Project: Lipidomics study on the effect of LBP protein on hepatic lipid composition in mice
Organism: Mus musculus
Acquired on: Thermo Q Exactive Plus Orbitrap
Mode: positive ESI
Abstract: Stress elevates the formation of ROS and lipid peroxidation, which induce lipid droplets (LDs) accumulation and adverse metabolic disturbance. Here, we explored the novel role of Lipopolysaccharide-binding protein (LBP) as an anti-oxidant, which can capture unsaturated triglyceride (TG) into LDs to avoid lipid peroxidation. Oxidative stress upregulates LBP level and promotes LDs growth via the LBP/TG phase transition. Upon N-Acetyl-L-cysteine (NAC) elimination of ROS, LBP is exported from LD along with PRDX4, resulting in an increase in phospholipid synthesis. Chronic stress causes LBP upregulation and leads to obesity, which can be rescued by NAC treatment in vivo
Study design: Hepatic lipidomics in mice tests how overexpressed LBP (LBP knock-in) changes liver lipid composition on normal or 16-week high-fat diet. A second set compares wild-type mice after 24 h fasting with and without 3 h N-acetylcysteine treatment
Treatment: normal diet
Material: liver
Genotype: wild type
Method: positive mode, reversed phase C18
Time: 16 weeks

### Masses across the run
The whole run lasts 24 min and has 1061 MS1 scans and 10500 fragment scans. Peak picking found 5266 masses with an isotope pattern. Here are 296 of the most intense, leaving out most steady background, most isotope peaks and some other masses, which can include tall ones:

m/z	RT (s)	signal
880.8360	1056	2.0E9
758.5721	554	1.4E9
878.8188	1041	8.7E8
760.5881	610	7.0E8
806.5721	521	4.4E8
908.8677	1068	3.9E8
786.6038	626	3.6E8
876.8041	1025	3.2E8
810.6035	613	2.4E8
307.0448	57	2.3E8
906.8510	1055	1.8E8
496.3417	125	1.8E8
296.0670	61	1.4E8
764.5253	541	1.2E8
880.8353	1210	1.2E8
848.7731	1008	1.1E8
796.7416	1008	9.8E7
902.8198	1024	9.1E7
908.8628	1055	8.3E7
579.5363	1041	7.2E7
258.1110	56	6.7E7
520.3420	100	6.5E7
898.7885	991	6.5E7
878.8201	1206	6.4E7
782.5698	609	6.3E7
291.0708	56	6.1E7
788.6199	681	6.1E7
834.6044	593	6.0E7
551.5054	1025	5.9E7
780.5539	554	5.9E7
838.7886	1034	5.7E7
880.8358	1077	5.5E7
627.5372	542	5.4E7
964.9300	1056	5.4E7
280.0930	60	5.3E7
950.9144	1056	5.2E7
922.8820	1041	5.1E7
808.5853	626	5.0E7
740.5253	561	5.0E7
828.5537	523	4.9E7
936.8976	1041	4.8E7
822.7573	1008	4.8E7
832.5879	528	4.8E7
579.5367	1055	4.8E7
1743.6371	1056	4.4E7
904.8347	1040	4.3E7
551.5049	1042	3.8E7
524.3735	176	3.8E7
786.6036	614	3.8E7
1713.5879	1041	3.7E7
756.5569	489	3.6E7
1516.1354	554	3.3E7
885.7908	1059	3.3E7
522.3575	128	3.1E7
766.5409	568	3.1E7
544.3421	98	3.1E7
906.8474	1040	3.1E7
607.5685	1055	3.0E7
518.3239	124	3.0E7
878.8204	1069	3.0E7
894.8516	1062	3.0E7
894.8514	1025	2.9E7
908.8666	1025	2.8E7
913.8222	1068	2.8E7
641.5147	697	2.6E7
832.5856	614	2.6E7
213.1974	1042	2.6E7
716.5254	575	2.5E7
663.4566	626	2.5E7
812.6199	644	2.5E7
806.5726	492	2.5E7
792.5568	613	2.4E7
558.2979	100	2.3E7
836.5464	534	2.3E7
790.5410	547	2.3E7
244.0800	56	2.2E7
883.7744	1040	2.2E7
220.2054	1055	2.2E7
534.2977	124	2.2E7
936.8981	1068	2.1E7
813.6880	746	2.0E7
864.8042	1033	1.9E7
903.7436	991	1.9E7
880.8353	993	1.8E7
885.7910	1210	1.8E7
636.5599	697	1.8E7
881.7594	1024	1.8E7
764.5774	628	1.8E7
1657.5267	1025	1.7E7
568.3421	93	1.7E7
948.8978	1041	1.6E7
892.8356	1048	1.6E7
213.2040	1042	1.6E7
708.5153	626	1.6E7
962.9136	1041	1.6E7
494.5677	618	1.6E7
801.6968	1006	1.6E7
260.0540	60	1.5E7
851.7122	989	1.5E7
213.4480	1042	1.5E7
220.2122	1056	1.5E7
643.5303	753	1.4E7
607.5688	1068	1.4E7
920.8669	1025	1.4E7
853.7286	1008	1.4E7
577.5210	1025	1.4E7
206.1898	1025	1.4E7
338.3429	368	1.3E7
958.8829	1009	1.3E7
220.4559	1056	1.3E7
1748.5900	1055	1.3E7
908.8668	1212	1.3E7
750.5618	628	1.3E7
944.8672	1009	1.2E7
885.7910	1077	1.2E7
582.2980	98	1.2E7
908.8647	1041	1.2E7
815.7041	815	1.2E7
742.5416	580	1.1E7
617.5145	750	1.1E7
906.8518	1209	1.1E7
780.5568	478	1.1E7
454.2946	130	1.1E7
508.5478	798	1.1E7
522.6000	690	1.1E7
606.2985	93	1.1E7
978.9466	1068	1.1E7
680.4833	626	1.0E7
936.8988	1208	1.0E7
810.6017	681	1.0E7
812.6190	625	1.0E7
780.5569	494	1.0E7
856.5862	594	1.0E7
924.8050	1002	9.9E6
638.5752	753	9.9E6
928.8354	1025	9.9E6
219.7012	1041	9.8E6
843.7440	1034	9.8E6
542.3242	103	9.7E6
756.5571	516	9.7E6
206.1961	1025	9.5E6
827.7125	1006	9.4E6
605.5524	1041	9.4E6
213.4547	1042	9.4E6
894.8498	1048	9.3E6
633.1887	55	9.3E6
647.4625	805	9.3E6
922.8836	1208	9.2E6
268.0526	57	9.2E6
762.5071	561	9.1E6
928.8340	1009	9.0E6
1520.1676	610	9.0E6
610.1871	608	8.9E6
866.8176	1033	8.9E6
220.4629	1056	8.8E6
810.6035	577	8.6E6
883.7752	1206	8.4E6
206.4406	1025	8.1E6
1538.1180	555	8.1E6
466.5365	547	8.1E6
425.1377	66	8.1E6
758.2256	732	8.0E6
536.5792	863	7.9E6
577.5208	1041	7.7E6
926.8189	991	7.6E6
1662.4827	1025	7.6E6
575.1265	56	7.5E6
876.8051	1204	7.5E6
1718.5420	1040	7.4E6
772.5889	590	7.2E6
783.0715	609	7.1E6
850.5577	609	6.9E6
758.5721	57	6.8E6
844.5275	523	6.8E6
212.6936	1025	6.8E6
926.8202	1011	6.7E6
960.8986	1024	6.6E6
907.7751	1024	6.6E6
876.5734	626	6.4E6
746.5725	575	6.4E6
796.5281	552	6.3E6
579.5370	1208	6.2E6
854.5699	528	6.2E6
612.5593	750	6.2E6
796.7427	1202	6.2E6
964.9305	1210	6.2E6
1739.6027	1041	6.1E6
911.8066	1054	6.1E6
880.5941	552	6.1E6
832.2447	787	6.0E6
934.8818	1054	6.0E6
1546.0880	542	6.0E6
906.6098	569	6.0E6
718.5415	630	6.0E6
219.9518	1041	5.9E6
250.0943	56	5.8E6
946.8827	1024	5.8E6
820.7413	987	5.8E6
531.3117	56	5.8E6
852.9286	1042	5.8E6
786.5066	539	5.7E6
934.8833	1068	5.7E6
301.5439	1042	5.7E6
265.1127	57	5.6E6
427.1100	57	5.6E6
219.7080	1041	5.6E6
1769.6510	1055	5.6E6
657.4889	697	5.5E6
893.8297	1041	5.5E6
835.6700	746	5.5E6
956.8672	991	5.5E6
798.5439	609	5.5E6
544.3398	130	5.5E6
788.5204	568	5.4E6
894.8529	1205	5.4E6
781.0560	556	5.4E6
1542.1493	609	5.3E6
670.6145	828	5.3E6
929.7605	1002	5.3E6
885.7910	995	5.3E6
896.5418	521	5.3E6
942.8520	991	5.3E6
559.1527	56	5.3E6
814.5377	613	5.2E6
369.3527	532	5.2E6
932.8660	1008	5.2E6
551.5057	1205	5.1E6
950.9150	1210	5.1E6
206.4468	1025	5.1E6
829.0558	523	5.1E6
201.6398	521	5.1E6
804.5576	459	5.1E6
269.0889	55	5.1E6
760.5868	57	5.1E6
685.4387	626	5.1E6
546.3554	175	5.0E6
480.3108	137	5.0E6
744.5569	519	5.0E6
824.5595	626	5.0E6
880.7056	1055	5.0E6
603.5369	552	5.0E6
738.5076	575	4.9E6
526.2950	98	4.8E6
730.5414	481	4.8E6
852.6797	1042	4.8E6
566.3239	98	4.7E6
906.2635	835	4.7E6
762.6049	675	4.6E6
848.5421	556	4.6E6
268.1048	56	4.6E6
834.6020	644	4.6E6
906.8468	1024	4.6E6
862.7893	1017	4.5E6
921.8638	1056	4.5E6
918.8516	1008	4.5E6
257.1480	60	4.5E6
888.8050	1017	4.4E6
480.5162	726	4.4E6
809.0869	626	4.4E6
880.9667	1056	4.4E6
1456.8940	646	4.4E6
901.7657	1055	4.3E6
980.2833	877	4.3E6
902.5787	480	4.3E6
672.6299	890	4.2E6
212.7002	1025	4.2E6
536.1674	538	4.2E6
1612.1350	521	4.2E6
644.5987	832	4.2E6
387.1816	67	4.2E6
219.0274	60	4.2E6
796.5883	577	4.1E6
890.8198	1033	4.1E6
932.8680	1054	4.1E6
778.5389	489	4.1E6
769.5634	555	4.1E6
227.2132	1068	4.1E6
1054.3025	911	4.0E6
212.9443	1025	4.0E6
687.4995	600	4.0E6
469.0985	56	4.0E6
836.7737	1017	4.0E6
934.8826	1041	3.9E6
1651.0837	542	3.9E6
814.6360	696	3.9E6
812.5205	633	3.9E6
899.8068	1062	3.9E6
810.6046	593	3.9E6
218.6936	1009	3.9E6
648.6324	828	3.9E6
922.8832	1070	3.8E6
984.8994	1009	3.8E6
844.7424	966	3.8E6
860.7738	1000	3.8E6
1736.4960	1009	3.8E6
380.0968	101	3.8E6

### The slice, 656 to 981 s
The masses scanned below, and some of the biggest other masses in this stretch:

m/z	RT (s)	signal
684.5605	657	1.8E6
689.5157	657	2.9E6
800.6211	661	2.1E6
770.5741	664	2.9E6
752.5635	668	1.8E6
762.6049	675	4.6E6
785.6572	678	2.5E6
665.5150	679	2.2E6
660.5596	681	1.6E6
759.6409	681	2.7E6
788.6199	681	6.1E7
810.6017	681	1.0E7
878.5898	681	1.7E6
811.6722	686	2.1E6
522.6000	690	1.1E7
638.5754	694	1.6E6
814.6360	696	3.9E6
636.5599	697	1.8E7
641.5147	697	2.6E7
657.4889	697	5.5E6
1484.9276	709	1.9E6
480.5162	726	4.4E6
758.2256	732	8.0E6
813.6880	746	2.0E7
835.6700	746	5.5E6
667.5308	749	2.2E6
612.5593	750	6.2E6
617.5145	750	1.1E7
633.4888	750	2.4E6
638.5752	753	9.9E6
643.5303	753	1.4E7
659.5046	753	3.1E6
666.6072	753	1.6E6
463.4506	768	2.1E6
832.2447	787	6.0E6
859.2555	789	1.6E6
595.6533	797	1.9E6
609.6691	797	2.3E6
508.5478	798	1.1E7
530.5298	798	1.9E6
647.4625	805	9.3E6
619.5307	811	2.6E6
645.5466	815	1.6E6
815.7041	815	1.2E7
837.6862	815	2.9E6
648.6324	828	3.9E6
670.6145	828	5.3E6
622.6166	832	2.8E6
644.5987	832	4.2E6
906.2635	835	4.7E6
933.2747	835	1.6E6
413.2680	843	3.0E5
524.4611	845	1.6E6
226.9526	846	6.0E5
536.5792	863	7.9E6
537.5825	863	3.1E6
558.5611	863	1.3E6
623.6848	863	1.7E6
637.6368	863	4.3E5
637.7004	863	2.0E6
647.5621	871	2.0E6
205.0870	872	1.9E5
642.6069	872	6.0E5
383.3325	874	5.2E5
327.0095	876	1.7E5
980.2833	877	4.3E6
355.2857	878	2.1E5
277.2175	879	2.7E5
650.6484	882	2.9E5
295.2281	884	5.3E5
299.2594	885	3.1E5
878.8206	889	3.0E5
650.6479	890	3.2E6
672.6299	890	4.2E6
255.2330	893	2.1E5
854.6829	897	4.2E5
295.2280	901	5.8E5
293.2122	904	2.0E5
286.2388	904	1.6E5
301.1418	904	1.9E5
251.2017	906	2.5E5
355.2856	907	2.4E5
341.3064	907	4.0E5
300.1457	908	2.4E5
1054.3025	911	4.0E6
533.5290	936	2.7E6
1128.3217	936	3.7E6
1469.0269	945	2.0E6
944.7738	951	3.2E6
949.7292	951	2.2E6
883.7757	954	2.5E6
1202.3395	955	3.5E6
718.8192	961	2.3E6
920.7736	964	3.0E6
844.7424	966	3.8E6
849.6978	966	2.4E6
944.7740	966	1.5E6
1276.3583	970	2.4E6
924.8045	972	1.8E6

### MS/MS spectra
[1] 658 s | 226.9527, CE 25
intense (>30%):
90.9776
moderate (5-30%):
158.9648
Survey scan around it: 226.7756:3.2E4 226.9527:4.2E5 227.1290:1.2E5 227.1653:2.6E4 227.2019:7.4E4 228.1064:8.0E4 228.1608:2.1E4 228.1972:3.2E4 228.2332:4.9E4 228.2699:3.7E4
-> Reads as salt cluster ion.

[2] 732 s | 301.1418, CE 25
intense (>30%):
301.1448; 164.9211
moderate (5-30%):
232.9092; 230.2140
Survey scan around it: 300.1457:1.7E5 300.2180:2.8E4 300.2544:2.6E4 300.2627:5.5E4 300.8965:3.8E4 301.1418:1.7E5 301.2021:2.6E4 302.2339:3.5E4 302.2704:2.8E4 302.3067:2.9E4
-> Composition C16H22NaO4+; not identified further. This ion alone may not settle the call.

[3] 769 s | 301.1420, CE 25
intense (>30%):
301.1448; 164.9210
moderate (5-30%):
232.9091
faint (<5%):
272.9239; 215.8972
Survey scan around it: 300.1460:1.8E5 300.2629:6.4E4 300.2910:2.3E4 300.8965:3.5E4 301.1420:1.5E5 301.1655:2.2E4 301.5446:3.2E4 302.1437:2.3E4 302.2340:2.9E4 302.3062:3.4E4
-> Composition C16H22NaO4+; not identified further. May be an in-source fragment.

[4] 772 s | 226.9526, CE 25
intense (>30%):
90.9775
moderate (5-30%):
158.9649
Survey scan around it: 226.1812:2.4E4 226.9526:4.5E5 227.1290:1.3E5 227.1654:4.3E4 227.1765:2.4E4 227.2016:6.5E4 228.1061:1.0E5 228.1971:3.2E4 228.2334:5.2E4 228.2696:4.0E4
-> Reads as salt cluster ion.

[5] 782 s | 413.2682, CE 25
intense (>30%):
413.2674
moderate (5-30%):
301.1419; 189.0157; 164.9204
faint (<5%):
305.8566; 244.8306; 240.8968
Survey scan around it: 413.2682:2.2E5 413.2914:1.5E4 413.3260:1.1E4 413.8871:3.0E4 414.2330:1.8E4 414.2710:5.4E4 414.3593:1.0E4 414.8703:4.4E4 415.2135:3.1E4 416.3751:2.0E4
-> Tentative composition C24H38NaO4+. A better scan would help confirm this.

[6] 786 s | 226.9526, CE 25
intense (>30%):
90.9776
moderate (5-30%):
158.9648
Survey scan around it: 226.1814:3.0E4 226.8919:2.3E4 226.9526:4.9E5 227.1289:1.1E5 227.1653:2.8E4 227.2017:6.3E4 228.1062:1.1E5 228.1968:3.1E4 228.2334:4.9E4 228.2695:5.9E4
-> Reads as salt cluster ion.

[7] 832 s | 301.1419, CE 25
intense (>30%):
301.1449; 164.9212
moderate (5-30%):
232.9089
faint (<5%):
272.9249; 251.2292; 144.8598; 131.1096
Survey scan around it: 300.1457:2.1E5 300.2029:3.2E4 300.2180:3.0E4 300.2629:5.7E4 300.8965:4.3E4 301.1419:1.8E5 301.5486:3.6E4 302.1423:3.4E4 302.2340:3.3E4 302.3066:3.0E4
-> Composition C16H22NaO4+; not identified further. This ion alone may not settle the call.

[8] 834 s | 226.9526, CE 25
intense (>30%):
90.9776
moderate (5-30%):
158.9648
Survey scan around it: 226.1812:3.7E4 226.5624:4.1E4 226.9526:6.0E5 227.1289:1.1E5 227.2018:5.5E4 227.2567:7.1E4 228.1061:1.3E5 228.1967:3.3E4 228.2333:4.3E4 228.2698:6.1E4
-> Reads as salt cluster ion.

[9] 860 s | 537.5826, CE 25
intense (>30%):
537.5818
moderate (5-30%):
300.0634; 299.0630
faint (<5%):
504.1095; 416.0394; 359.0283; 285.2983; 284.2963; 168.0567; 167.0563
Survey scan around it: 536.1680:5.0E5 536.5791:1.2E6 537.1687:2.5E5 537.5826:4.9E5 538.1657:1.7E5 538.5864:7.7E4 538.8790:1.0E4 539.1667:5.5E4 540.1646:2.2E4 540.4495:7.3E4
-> By mass alone: 168.0567 C10H6N3+. Formula: undetermined. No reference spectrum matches.

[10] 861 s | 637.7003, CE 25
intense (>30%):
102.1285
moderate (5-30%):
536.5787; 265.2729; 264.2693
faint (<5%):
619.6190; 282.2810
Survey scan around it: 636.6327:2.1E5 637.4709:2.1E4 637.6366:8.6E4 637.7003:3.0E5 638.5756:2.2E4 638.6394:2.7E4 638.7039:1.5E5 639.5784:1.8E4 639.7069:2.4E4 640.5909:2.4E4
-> By mass alone: 102.1285 C6H16N+. Candidate ion formulas, none certain: C42H89N2O+ 0.17. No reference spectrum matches.

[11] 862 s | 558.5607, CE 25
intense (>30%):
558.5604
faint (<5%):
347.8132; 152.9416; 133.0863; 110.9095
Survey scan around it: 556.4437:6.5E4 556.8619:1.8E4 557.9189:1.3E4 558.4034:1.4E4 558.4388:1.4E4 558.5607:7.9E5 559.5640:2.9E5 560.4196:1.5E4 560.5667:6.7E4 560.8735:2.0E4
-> Reads as inorganic or metal-containing ion.

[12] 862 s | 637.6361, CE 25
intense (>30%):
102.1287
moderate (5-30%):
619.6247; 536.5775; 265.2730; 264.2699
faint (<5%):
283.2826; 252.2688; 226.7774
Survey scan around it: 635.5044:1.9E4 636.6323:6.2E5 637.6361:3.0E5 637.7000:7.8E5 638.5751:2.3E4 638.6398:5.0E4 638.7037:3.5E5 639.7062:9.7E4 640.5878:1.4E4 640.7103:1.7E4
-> Probably Cer 41:1;O2, C41H81NO3, as [M+H]+. What was isolated is the M+1 isotope of that ion. The spectrum may be mixed.

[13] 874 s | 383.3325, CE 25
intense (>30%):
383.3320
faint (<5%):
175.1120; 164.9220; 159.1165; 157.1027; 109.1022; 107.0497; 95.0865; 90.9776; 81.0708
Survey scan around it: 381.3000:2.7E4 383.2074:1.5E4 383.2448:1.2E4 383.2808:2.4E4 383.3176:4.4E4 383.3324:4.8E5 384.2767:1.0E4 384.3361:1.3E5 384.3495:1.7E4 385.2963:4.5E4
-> Composition C27H43O+; not identified further. Likely class: Steroids and steroid derivatives.
Peak assignments:
  81.0708 = C6H9+
  95.0865 = C7H11+
  107.0497 = C7H7O+
  109.1022 = C8H13+
  157.1027 = C12H13+
  383.3320 = C27H43O+ (precursor)
Possible structures (probability):
  3,5-cholestadien-7-one, CC(C)CCCC(C)C1CCC2C3C(=O)C=C4C=CCCC4(C)C3CCC12C as [M+H]+ (0.20)
  CC(C)CCCC(C)C1CCC2C3=CC=C4CC(=O)CCC4(C)C3CCC21C as [M+H]+ (0.12)
  7-Oxocholesterol, CC(C)CCCC(C)C1CCC2C3C(=O)C=C4CC(O)CCC4(C)C3CCC12C as [M+H-H2O]+ (0.06)
  CC(C)CCCC(C)C1CCC2C3C(C=O)=C4C=CCCC4(C)C3CCC12C as [M+H]+ (0.05)
  CC(C)CCCC(C)C1CCC2C3CC(=O)C4=CC=CCC4(C)C3CCC12C as [M+H]+ (0.03)
  not listed (0.54)

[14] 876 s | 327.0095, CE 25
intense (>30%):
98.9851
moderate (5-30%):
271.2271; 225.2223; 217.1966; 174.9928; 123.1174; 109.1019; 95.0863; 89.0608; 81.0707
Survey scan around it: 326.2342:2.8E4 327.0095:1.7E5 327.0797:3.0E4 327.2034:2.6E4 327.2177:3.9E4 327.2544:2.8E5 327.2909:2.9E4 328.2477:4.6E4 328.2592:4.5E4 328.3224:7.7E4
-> Composition C9H19Cl3O4P+; not identified further. Likely class: Organic phosphoric acids and derivatives.
Peak assignments:
  81.0707 = C6H9+
  95.0863 = C7H11+
  109.1019 = C8H13+
  123.1174 = C9H15+
  174.9928 = C3H9ClO4P+ (loss of C6H10Cl2)

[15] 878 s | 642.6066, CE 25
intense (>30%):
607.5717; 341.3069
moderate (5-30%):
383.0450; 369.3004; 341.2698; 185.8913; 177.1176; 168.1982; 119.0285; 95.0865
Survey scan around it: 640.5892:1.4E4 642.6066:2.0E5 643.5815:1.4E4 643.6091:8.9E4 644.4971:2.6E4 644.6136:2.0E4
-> [M+NH4]+ of DG 18:0_18:0, C39H76O5 (rule-based lipid annotation).
Peak assignments:
  95.0865 = C7H11+
  341.3069 = C21H41O3+
  607.5717 = C39H75O4+ (loss of H2O + NH3)

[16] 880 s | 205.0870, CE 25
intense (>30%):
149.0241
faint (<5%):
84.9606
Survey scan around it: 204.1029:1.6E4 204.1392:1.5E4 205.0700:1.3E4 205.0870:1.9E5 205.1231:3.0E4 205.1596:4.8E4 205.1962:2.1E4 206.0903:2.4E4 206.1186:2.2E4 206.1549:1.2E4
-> Composition C12H13O3+; not identified further.
Peak assignments:
  149.0241 = C8H5O3+ (loss of C4H8)
Possible structures for C12H14O4 [M+H-H2O]+ (probability):
  Diethyl phthalate, CCOC(=O)c1ccccc1C(=O)OCC (0.27)
  Monobutyl phthalate, CCCCOC(=O)c1ccccc1C(=O)O (0.03)
  not listed (0.70)

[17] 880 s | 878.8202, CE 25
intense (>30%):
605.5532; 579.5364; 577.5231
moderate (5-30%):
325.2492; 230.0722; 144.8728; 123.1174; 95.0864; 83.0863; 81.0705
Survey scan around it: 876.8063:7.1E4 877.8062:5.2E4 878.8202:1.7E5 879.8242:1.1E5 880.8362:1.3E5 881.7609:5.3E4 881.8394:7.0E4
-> Lipid: TG 52:1 (C55H104O6, [M+NH4]+).
Peak assignments:
  81.0705 = C6H9+
  83.0863 = C6H11+
  95.0864 = C7H11+
  123.1174 = C9H15+
  577.5231 = C37H69O4+
  605.5532 = C39H73O4+

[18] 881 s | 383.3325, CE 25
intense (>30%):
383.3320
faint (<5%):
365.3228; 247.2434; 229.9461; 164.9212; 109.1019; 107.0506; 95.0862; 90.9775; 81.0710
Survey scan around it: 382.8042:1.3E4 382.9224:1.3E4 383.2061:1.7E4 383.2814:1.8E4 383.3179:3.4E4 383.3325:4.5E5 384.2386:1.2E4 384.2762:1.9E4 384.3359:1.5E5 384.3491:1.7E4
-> Composition C27H43O+; not identified further.
Peak assignments:
  81.0710 = C6H9+
  95.0862 = C7H11+
  107.0506 = C7H7O+
  109.1019 = C8H13+
  247.2434 = C18H31+ (loss of C9H12O)
  365.3228 = C27H41+ (loss of H2O)
  383.3320 = C27H43O+ (precursor)
Possible structures (probability):
  3,5-cholestadien-7-one, CC(C)CCCC(C)C1CCC2C3C(=O)C=C4C=CCCC4(C)C3CCC12C as [M+H]+ (0.21)
  CC(C)CCCC(C)C1CCC2C3=CC=C4CC(=O)CCC4(C)C3CCC21C as [M+H]+ (0.12)
  7-Oxocholesterol, CC(C)CCCC(C)C1CCC2C3C(=O)C=C4CC(O)CCC4(C)C3CCC12C as [M+H-H2O]+ (0.06)
  CC(C)CCCC(C)C1CCC2C3C(C=O)=C4C=CCCC4(C)C3CCC12C as [M+H]+ (0.05)
  CC(C)CCCC(C)C1CCC2C3CC(=O)C4=CC=CCC4(C)C3CCC12C as [M+H]+ (0.03)
  not listed (0.53)

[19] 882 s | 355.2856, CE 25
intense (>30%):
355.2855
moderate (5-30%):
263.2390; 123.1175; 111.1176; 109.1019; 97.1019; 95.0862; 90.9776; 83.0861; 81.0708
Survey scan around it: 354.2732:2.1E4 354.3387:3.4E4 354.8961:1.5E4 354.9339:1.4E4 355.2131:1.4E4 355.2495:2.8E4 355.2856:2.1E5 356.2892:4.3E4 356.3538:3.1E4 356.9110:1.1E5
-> Composition C21H39O4+; not identified further.
Peak assignments:
  81.0708 = C6H9+
  83.0861 = C6H11+
  95.0862 = C7H11+
  97.1019 = C7H13+
  109.1019 = C8H13+
  111.1176 = C8H15+
  123.1175 = C9H15+
  263.2390 = C18H31O+ (loss of C3H8O3)
  355.2855 = C21H39O4+ (precursor)

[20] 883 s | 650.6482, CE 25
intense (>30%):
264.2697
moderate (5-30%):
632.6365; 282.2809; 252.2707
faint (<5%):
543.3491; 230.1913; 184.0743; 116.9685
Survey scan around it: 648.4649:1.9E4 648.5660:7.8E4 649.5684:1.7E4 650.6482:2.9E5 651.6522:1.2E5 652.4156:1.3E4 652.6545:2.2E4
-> Fragments are those of a ceramide. Mass fits Cer 18:1;O2/24:0, C42H83NO3, as [M+H]+.
Peak assignments:
  230.1913 = C16H24N+
  252.2707 = C17H34N+
  264.2697 = C18H34N+
  282.2809 = C18H36NO+

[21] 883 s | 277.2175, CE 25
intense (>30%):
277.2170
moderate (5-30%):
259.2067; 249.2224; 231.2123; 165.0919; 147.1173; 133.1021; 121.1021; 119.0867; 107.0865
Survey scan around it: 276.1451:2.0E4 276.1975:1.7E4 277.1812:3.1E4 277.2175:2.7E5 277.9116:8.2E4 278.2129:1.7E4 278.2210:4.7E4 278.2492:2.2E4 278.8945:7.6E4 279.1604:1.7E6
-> Composition C18H29O2+; not identified further.
Peak assignments:
  107.0865 = C8H11+ (loss of C10H18O2)
  119.0867 = C9H11+ (loss of C9H18O2)
  121.1021 = C9H13+ (loss of C9H16O2)
  133.1021 = C10H13+ (loss of C8H16O2)
  147.1173 = C11H15+ (loss of C7H14O2)
  165.0919 = C10H13O2+ (loss of C8H16)
  231.2123 = C17H27+ (loss of CH2O2)
  249.2224 = C17H29O+ (loss of CO)
  277.2170 = C18H29O2+ (precursor)

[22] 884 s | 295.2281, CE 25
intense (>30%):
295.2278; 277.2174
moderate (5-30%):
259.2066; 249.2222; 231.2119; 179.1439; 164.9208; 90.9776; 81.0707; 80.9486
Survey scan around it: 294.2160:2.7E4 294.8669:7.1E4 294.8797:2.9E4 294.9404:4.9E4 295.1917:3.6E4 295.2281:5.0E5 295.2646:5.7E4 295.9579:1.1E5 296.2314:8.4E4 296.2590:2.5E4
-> Composition C18H31O3+; not identified further.
Peak assignments:
  81.0707 = C6H9+
  179.1439 = C12H19O+ (loss of C6H12O2)
  231.2119 = C17H27+ (loss of CH2O2 + H2O)
  277.2174 = C18H29O2+ (loss of H2O)
  295.2278 = C18H31O3+ (precursor)

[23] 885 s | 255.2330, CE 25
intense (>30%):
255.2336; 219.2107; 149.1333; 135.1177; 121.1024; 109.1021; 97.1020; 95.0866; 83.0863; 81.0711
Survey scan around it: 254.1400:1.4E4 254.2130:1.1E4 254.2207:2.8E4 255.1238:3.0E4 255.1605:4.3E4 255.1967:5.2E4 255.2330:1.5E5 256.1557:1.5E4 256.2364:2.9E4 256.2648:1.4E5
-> Composition C16H31O2+; not identified further. Likely class: Fatty Acyls.
Peak assignments:
  81.0711 = C6H9+ (loss of C10H22O2)
  83.0863 = C6H11+ (loss of C10H20O2)
  95.0866 = C7H11+ (loss of C9H20O2)
  97.1020 = C7H13+ (loss of C9H18O2)
  109.1021 = C8H13+ (loss of C8H18O2)
  121.1024 = C9H13+
  135.1177 = C10H15+
  255.2336 = C16H31O2+ (precursor)

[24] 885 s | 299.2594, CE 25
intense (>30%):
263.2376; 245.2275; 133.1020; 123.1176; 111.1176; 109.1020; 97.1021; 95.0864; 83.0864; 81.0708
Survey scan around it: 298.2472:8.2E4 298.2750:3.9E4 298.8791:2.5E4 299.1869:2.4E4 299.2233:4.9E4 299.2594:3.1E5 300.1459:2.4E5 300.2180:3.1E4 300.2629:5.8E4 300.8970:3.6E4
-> Composition C18H35O3+; not identified further.
Peak assignments:
  81.0708 = C6H9+
  83.0864 = C6H11+
  95.0864 = C7H11+
  97.1021 = C7H13+
  109.1020 = C8H13+ (loss of C10H22O3)
  111.1176 = C8H15+ (loss of C10H20O3)
  123.1176 = C9H15+ (loss of C9H20O3)
  133.1020 = C10H13+
  245.2275 = C18H29+ (loss of 3 H2O)

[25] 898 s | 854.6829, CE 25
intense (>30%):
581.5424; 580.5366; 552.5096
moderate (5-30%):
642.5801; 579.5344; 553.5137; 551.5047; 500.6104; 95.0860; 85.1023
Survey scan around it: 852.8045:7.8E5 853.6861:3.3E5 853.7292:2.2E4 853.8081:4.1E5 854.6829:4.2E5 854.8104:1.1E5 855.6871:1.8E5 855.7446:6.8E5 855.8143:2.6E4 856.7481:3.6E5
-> By mass alone: 95.0860 C7H11+, 85.1023 C6H13+. Formula: undetermined. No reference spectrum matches.

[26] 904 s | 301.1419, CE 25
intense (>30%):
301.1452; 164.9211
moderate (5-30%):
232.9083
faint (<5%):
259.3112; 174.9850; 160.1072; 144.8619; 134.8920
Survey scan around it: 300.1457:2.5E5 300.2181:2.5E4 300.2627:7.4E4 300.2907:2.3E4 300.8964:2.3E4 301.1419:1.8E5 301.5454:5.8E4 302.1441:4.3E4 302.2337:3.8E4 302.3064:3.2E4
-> Tentative composition C16H22NaO4+. May be an in-source fragment.

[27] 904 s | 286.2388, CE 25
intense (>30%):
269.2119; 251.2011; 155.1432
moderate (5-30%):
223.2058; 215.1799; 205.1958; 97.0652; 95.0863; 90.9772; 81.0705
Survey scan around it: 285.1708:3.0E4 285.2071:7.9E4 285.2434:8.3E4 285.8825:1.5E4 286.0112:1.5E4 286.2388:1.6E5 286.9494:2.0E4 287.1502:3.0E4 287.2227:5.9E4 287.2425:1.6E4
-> Tentative composition C16H32NO3+. This ion alone may not settle the call.

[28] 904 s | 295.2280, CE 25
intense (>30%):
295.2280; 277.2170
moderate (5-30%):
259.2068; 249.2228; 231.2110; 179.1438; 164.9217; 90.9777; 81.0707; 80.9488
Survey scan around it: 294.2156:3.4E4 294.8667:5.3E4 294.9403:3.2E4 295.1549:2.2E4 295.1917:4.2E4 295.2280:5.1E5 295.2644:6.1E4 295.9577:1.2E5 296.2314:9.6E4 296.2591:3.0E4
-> Composition C18H31O3+; not identified further.

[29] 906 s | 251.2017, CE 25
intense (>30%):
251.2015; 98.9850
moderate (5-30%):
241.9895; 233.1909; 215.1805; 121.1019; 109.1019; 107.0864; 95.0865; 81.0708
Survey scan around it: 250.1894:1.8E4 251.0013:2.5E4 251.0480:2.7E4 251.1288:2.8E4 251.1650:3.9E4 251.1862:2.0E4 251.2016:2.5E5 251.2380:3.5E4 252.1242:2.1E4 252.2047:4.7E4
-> Composition C16H27O2+; not identified further.
Peak assignments:
  81.0708 = C6H9+ (loss of C10H18O2)
  95.0865 = C7H11+ (loss of C9H16O2)
  107.0864 = C8H11+ (loss of C8H16O2)
  109.1019 = C8H13+ (loss of C8H14O2)
  121.1019 = C9H13+ (loss of C7H14O2)
  215.1805 = C16H23+ (loss of 2 H2O)
  251.2015 = C16H27O2+ (precursor)

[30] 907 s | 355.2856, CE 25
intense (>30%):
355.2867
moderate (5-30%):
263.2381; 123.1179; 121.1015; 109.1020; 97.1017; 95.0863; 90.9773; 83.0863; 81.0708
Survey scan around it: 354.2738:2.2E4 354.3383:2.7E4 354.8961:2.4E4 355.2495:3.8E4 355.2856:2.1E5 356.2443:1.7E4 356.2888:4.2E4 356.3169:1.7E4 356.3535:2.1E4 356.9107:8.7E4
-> Probably MG 18:2, C21H38O4, as [M+H]+.
Peak assignments:
  81.0708 = C6H9+
  83.0863 = C6H11+
  95.0863 = C7H11+
  97.1017 = C7H13+
  109.1020 = C8H13+
  121.1015 = C9H13+
  123.1179 = C9H15+
  263.2381 = C18H31O+ (loss of C3H8O3)
  355.2867 = C21H39O4+ (precursor)

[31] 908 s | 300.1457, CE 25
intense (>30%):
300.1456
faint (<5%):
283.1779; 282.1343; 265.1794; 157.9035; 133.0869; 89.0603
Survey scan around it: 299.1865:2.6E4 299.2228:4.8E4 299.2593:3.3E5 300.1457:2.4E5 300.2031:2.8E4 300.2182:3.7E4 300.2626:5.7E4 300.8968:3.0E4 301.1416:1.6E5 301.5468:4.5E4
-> Tentative composition C14H22NO6+. This spectrum alone may not be enough to confirm it.

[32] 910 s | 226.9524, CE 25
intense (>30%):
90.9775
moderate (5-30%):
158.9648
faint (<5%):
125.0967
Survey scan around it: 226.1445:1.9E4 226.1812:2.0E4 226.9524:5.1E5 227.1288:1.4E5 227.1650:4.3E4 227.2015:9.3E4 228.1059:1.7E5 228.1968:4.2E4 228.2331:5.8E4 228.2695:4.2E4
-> Reads as salt cluster ion.

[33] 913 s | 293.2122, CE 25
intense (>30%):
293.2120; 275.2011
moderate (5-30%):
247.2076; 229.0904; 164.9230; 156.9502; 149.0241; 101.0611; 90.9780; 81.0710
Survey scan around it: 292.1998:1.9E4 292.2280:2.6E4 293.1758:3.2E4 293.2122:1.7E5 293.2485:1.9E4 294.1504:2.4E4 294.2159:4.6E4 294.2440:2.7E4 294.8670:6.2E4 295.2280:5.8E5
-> Tentative composition C18H29O3+.

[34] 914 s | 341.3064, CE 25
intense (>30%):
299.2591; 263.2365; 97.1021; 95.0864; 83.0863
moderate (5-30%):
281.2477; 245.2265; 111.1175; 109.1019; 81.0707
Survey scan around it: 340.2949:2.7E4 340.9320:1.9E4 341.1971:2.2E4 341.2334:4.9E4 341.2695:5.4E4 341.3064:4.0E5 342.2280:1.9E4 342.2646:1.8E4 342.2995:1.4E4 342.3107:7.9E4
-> By mass alone: 111.1175 C8H15+, 109.1019 C8H13+, 97.1021 C7H13+, 95.0864 C7H11+, 83.0863 C6H11+, 81.0707 C6H9+. Formula: undetermined. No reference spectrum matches.

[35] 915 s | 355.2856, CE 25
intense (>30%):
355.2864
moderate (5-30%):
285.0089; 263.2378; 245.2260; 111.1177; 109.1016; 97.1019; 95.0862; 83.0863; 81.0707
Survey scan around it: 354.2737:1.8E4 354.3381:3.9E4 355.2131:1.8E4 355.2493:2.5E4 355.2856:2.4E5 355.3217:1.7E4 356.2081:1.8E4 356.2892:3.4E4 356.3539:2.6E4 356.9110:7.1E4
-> Composition C21H39O4+; not identified further. A better scan would help confirm this.
Peak assignments:
  81.0707 = C6H9+
  83.0863 = C6H11+
  95.0862 = C7H11+
  97.1019 = C7H13+
  109.1016 = C8H13+
  111.1177 = C8H15+
  355.2864 = C21H39O4+ (precursor)

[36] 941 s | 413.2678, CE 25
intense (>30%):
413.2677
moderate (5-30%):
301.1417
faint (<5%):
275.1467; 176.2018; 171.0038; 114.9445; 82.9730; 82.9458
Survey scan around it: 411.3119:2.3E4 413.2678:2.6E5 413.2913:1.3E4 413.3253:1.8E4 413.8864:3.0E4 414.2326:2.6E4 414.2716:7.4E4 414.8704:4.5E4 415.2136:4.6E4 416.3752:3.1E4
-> Composition C24H38NaO4+; not identified further. A better scan would help confirm this.

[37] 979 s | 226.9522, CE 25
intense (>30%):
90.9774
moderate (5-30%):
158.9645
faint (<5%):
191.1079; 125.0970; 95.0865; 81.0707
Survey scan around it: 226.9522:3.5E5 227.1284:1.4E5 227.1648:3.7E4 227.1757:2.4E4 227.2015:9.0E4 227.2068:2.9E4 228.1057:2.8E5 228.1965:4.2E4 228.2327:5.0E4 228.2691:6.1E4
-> Reads as salt cluster ion.

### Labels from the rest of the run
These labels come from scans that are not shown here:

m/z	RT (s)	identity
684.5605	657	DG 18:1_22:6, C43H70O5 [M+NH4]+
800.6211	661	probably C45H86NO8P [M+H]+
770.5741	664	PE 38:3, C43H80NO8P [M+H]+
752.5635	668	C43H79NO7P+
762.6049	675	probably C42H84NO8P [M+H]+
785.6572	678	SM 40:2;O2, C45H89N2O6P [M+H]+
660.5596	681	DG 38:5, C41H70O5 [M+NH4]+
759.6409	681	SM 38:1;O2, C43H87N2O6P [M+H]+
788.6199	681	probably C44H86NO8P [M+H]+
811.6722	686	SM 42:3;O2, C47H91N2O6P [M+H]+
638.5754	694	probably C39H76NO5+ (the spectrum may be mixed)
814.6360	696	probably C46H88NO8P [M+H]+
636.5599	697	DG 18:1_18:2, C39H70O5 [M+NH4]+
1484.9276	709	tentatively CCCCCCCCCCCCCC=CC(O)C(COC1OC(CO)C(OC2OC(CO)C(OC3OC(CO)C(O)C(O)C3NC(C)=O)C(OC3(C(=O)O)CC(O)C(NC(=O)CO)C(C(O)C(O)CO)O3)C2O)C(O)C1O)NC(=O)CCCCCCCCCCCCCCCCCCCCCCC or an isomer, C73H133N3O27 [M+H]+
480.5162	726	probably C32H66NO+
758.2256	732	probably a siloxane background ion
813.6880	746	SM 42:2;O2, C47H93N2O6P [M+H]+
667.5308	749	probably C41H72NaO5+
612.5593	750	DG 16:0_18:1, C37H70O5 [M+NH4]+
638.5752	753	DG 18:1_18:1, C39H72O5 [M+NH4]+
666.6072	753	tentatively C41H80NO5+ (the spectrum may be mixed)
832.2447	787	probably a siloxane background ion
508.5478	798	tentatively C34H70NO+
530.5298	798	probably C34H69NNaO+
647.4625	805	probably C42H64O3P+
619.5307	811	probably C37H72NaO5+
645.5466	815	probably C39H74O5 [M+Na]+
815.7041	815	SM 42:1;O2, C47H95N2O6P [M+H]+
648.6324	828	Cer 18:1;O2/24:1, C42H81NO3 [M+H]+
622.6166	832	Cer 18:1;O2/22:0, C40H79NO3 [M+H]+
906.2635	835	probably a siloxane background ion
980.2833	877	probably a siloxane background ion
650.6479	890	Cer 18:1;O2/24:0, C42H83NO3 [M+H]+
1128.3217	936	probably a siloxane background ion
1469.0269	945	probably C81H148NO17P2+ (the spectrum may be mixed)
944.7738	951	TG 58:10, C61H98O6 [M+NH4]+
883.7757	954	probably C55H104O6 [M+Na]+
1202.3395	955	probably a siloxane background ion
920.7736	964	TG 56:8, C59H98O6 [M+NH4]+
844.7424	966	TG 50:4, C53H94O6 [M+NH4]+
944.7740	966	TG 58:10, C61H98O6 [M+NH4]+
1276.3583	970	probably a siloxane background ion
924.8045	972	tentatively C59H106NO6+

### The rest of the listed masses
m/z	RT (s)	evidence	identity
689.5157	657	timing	probably [M+Na]+ of the molecule that gives 684.5605 (DG 18:1_22:6)
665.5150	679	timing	probably [M+Na]+ of the molecule that gives 660.5596 (DG 38:5)
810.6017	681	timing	probably [M+Na]+ of the molecule that gives 788.6199 (C44H86NO8P)
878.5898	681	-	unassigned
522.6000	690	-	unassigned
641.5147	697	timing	probably [M+Na]+ of the molecule that gives 636.5599 (DG 18:1_18:2)
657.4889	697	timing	probably [M+K]+ of the molecule that gives 636.5599 (DG 18:1_18:2)
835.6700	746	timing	probably [M+Na]+ of the molecule that gives 813.6880 (SM 42:2;O2)
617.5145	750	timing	probably [M+Na]+ of the molecule that gives 612.5593 (DG 16:0_18:1)
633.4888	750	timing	probably [M+K]+ of the molecule that gives 612.5593 (DG 16:0_18:1)
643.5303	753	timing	probably [M+Na]+ of the molecule that gives 638.5752 (DG 18:1_18:1)
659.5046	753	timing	probably [M+K]+ of the molecule that gives 638.5752 (DG 18:1_18:1)
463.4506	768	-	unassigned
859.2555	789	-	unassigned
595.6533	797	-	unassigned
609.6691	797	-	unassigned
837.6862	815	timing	probably [M+Na]+ of the molecule that gives 815.7041 (SM 42:1;O2)
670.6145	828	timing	probably [M+Na]+ of the molecule that gives 648.6324 (Cer 18:1;O2/24:1)
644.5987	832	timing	probably [M+Na]+ of the molecule that gives 622.6166 (Cer 18:1;O2/22:0)
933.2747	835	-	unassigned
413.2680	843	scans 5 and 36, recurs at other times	tentatively C24H38NaO4+ (perhaps background, or a peak's tail)
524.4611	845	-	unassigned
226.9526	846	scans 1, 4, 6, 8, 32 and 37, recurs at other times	probably a salt cluster ion (perhaps background, or a peak's tail)
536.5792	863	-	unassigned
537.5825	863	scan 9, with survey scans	probably an isotope peak of 536.5792
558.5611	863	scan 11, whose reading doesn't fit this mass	unassigned
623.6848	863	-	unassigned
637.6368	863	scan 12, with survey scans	probably an isotope peak of 636.6327
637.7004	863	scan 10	unassigned
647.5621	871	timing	probably [M+Na]+ of the molecule that gives 642.6069 (DG 18:0_18:0)
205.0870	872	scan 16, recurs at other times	C12H13O3+ (perhaps background, or a peak's tail)
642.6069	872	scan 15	DG 18:0_18:0, C39H76O5 [M+NH4]+
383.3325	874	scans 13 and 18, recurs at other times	C27H43O+ (perhaps background, or a peak's tail)
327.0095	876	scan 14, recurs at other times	C9H19Cl3O4P+ (perhaps background, or a peak's tail)
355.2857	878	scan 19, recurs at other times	C21H39O4+ (perhaps background, or a peak's tail)
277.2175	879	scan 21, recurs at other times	C18H29O2+ (perhaps background, or a peak's tail)
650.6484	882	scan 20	Cer 18:1;O2/24:0, C42H83NO3 [M+H]+
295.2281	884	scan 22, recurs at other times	C18H31O3+ (perhaps background, or a peak's tail)
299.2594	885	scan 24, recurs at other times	C18H35O3+ (perhaps background, or a peak's tail)
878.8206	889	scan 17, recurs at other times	TG 52:1, C55H104O6 [M+NH4]+ (perhaps background, or a peak's tail)
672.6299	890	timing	probably [M+Na]+ of the molecule that gives 650.6479 (Cer 18:1;O2/24:0)
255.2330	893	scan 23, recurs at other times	C16H31O2+ (perhaps background, or a peak's tail)
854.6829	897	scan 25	unassigned
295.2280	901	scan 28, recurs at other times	probably C18H31O3+ (perhaps background, or a peak's tail)
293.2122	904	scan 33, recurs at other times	tentatively C18H29O3+ (perhaps background, or a peak's tail)
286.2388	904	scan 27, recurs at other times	tentatively C16H32NO3+ (perhaps background, or a peak's tail)
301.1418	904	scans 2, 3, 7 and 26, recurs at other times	probably C16H22NaO4+ (perhaps background, or a peak's tail)
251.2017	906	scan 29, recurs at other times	C16H27O2+ (perhaps background, or a peak's tail)
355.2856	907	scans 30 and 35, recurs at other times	likely MG 18:2, C21H38O4 [M+H]+ (perhaps background, or a peak's tail)
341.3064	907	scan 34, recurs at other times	unassigned (perhaps background, or a peak's tail)
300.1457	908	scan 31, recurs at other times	tentatively C14H22NO6+ (perhaps background, or a peak's tail)
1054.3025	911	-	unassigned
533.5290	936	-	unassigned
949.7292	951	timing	probably [M+Na]+ of the molecule that gives 944.7738 (TG 58:10)
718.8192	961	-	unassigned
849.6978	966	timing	probably [M+Na]+ of the molecule that gives 844.7424 (TG 50:4)

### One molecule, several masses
- At 657 s, 2 masses probably come from one molecule, DG 18:1_22:6 (C43H70O5): 684.5605 [M+NH4]+ and 689.5157 [M+Na]+.
- At 681 s, 2 masses probably come from one molecule, DG 38:5 (C41H70O5): 660.5596 [M+NH4]+ and 665.5150 [M+Na]+.
- At 681 s, 2 masses probably come from one molecule, C44H86NO8P: 788.6199 [M+H]+ and 810.6017 [M+Na]+.
- At 697 s, 3 masses probably come from one molecule, DG 18:1_18:2 (C39H70O5): 636.5599 [M+NH4]+, 641.5147 [M+Na]+ and 657.4889 [M+K]+.
- At 746 s, 2 masses probably come from one molecule, SM 42:2;O2 (C47H93N2O6P): 813.6880 [M+H]+ and 835.6700 [M+Na]+.
- At 750 s, 3 masses probably come from one molecule, DG 16:0_18:1 (C37H70O5): 612.5593 [M+NH4]+, 617.5145 [M+Na]+ and 633.4888 [M+K]+.
- At 753 s, 3 masses probably come from one molecule, DG 18:1_18:1 (C39H72O5): 638.5752 [M+NH4]+, 643.5303 [M+Na]+ and 659.5046 [M+K]+.
- At 815 s, 2 masses probably come from one molecule, SM 42:1;O2 (C47H95N2O6P): 815.7041 [M+H]+ and 837.6862 [M+Na]+.
- At 828 s, 2 masses probably come from one molecule, Cer 18:1;O2/24:1 (C42H81NO3): 648.6324 [M+H]+ and 670.6145 [M+Na]+.
- At 832 s, 2 masses probably come from one molecule, Cer 18:1;O2/22:0 (C40H79NO3): 622.6166 [M+H]+ and 644.5987 [M+Na]+.
- At 872 s, 2 masses probably come from one molecule, DG 18:0_18:0 (C39H76O5): 642.6069 [M+NH4]+ and 647.5621 [M+Na]+.
- At 890 s, 2 masses probably come from one molecule, Cer 18:1;O2/24:0 (C42H83NO3): 650.6479 [M+H]+ and 672.6299 [M+Na]+.
- At 951 s, 2 masses probably come from one molecule, TG 58:10 (C61H98O6): 944.7738 [M+NH4]+ and 949.7292 [M+Na]+.
- At 966 s, 2 masses probably come from one molecule, TG 50:4 (C53H94O6): 844.7424 [M+NH4]+ and 849.6978 [M+Na]+.